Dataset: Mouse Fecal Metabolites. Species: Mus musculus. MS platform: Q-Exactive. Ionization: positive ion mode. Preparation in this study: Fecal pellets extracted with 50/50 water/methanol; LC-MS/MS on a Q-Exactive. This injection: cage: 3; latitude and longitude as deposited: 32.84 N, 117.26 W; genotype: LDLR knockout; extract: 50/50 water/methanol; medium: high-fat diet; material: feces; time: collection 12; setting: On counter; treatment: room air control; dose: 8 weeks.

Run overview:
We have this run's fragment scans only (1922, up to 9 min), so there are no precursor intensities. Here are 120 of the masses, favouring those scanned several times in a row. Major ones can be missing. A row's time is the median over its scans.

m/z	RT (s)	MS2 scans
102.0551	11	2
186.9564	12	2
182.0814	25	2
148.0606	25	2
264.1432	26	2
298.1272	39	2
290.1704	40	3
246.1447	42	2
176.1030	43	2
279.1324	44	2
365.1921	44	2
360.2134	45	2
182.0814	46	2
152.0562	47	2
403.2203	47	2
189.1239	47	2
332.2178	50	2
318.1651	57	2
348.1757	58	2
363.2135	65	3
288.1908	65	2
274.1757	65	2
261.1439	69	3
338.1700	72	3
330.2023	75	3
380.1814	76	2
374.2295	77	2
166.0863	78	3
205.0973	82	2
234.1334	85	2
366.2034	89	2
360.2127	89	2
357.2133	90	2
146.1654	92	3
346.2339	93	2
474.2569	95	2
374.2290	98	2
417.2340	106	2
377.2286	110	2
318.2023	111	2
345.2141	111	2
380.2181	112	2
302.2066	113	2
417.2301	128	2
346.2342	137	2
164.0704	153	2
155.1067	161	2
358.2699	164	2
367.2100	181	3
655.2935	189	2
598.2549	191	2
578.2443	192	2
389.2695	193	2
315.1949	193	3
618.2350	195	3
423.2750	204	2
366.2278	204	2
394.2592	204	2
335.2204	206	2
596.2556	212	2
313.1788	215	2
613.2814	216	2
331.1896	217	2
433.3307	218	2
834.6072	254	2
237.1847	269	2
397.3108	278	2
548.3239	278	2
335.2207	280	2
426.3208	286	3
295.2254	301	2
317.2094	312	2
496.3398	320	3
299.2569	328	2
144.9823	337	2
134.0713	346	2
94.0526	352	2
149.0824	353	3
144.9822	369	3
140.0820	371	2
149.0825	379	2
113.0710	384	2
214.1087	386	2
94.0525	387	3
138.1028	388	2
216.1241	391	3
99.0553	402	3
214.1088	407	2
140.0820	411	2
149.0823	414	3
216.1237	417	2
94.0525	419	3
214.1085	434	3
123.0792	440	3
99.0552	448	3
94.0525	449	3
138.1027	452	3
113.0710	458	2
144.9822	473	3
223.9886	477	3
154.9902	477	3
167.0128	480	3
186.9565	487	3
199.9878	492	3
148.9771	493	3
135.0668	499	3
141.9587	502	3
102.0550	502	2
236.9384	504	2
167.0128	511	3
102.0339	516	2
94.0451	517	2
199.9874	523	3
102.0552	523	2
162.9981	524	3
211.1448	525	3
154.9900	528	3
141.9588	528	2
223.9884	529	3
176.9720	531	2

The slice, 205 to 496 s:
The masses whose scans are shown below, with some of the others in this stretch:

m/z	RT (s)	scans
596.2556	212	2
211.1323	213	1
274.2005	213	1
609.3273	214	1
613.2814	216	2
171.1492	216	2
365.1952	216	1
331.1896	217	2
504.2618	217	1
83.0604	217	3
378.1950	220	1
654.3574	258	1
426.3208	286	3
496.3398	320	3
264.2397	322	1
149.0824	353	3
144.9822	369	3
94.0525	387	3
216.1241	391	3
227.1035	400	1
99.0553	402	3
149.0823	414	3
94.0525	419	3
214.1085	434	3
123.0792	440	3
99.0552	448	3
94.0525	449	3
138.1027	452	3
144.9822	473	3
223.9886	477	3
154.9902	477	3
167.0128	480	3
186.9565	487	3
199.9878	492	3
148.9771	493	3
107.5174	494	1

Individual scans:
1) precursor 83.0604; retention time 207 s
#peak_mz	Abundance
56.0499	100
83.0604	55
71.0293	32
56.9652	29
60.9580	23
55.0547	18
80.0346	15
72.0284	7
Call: Ion formula C4H7N2+; adduct and structure open. This scan alone may not settle the call.

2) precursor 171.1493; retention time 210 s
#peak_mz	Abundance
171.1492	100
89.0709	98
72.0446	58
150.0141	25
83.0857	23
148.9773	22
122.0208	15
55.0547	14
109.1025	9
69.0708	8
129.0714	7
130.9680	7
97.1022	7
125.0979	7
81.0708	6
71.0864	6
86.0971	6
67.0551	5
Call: Tentatively 3-Cyclohexyl-1,1-dimethylurea, CN(C)C(=O)NC1CCCCC1 (C9H18N2O, [M+H]+). (p = 0.61).
Structure candidates for C9H18N2O [M+H]+, most likely first:
  3-Cyclohexyl-1,1-dimethylurea, CN(C)C(=O)NC1CCCCC1 (0.61)
  none of these (0.39)
Fragment ions:
  55.0547: C4H7+
  67.0551: C5H7+
  69.0708: C5H9+
  71.0864: C5H11+
  72.0446: C3H6NO+
  81.0708: C6H9+
  83.0857: C6H11+
  86.0971: C5H12N+
  89.0709: C3H9N2O+
  97.1022: C7H13+
  171.1492: C9H19N2O+ (precursor)

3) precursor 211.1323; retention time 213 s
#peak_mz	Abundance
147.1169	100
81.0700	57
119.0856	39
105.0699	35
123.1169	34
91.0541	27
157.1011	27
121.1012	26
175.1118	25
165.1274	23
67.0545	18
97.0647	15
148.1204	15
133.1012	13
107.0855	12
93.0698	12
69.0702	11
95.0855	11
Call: A weak lead: FA 12:2;O2, C12H20O4, [M+H-H2O]+. (p = 0.51).
Fragment ions:
  67.0545: C5H7+
  69.0702: C5H9+
  81.0700: C6H9+
  91.0541: C7H7+
  93.0698: C7H9+
  95.0855: C7H11+
  97.0647: C6H9O+
  105.0699: C8H9+
  107.0855: C8H11+
  119.0856: C9H11+
  121.1012: C9H13+
  123.1169: C9H15+
  133.1012: C10H13+
  147.1169: C11H15+
  157.1011: C12H13+
  165.1274: C11H17O+
  175.1118: C12H15O+

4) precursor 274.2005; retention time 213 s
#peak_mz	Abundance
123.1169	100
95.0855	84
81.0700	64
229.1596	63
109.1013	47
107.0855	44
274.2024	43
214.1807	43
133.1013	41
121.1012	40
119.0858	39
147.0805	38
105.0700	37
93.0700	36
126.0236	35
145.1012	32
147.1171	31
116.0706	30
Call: Ion formula probably C14H28NO4+. This scan alone may not settle the call. (p = 0.75).
Fragment ions:
  81.0700: C6H9+
  93.0700: C7H9+
  95.0855: C7H11+
  105.0700: C8H9+
  107.0855: C8H11+
  109.1013: C8H13+
  119.0858: C9H11+
  121.1012: C9H13+
  123.1169: C9H15+
  133.1013: C10H13+
  145.1012: C11H13+
  147.0805: C10H11O+
  147.1171: C11H15+
  214.1807: C12H24NO2+
  274.2024: C14H28NO4+ (precursor)

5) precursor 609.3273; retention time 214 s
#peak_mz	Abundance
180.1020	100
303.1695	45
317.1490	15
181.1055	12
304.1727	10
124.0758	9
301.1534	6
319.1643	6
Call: Ion formula probably C33H45N4O7+. (p = 0.87). Likely class: Tetrapyrroles and derivatives.
Fragment ions:
  124.0758: C7H10NO+
  180.1020: C10H14NO2+
  301.1534: C17H21N2O3+
  303.1695: C17H23N2O3+
  317.1490: C17H21N2O4+
  319.1643: C17H23N2O4+

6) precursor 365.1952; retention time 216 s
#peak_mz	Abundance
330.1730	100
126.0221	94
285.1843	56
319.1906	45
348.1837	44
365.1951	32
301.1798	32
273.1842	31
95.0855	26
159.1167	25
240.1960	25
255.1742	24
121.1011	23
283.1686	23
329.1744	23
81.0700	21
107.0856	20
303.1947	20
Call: Ion formula probably C20H29O6+. (p = 0.58).
Fragment ions:
  81.0700: C6H9+
  95.0855: C7H11+
  107.0856: C8H11+
  121.1011: C9H13+
  159.1167: C12H15+
  255.1742: C18H23O+
  273.1842: C18H25O2+
  283.1686: C19H23O2+
  285.1843: C19H25O2+
  301.1798: C19H25O3+
  303.1947: C19H27O3+
  319.1906: C19H27O4+
  329.1744: C20H25O4+
  365.1951: C20H29O6+ (precursor)

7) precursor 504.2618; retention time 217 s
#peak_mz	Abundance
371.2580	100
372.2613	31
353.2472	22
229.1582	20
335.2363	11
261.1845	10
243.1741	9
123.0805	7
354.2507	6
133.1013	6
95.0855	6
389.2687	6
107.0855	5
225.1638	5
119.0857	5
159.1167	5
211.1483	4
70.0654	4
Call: Ion formula C24H42NO8S+; adduct and structure open.

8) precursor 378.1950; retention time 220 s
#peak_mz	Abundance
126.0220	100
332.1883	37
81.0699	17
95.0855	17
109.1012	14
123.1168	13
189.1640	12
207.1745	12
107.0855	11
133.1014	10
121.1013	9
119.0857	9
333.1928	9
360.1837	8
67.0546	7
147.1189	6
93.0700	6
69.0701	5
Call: A weak lead: FA 15:2;O2 amide of taurine, C17H31NO6S, [M+H]+. (p = 0.58).
Fragment ions:
  67.0546: C5H7+
  69.0701: C5H9+
  81.0699: C6H9+
  93.0700: C7H9+
  95.0855: C7H11+
  107.0855: C8H11+
  109.1012: C8H13+
  119.0857: C9H11+
  121.1013: C9H13+
  123.1168: C9H15+
  126.0220: C2H8NO3S+
  133.1014: C10H13+
  189.1640: C14H21+
  207.1745: C14H23O+
  332.1883: C16H30NO4S+
  360.1837: C17H30NO5S+

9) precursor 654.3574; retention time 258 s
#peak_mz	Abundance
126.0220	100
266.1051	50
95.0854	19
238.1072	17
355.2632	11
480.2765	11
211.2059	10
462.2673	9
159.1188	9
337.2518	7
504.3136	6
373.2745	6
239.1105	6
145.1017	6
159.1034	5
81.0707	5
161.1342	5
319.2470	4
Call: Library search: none. No formula scored well. By mass alone: 145.1017 C11H13+, 95.0854 C7H11+.

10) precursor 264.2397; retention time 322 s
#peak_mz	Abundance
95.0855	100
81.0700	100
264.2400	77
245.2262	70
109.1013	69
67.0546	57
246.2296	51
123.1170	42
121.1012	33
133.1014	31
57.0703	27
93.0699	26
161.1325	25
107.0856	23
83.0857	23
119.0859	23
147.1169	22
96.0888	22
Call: Ion formula C18H31O+; adduct and structure open. The selected precursor is its M+1 isotope peak. (p = 0.97)

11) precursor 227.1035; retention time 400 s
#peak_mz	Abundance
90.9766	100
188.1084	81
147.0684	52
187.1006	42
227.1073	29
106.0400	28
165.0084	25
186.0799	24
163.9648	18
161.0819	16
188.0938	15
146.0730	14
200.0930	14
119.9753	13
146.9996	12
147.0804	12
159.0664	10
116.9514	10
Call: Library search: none. No formula scored well. Losses from the precursor: HCN to 200.0930.

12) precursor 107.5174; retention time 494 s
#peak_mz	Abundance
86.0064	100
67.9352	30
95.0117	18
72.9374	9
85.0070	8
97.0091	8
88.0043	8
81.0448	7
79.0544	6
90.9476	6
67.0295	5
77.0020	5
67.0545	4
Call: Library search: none. No formula scored well.

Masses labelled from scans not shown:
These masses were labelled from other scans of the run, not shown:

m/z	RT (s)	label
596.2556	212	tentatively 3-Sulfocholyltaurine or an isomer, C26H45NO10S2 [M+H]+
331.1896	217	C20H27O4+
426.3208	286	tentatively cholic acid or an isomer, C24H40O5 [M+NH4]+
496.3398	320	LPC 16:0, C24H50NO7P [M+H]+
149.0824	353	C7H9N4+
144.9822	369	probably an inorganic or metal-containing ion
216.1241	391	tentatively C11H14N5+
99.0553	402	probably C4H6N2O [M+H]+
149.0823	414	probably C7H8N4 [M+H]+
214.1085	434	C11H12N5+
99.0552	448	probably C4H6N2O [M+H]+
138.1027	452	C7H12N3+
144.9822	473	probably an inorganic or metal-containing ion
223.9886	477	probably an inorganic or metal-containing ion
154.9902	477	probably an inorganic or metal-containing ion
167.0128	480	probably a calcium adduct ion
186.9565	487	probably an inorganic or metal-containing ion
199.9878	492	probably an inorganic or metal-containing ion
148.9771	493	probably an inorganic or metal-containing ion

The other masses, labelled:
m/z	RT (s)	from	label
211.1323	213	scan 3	tentatively FA 12:2;O2, C12H20O4 [M+H-H2O]+
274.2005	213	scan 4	tentatively C14H28NO4+
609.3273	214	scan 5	tentatively C33H45N4O7+
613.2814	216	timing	probably [M+NH4]+ of the molecule that gives 596.2556 (tentatively 3-Sulfocholyltaurine or an isomer)
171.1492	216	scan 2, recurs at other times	tentatively 3-Cyclohexyl-1,1-dimethylurea, C9H18N2O [M+H]+ (perhaps background, or a peak's tail)
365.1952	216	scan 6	tentatively C20H29O6+
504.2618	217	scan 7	probably C24H42NO8S+
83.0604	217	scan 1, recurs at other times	probably C4H7N2+ (perhaps background, or a peak's tail)
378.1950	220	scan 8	tentatively FA 15:2;O2 amide of taurine, C17H31NO6S [M+H]+
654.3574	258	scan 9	unknown
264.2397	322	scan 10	perhaps an isotope peak of C18H31O+
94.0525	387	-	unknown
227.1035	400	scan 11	unknown
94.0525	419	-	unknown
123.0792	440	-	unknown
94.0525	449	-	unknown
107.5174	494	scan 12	unknown

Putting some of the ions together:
- At 212 s, 2 masses probably come from one molecule, tentatively 3-Sulfocholyltaurine or an isomer (C26H45NO10S2): 596.2556 [M+H]+ and 613.2814 [M+NH4]+.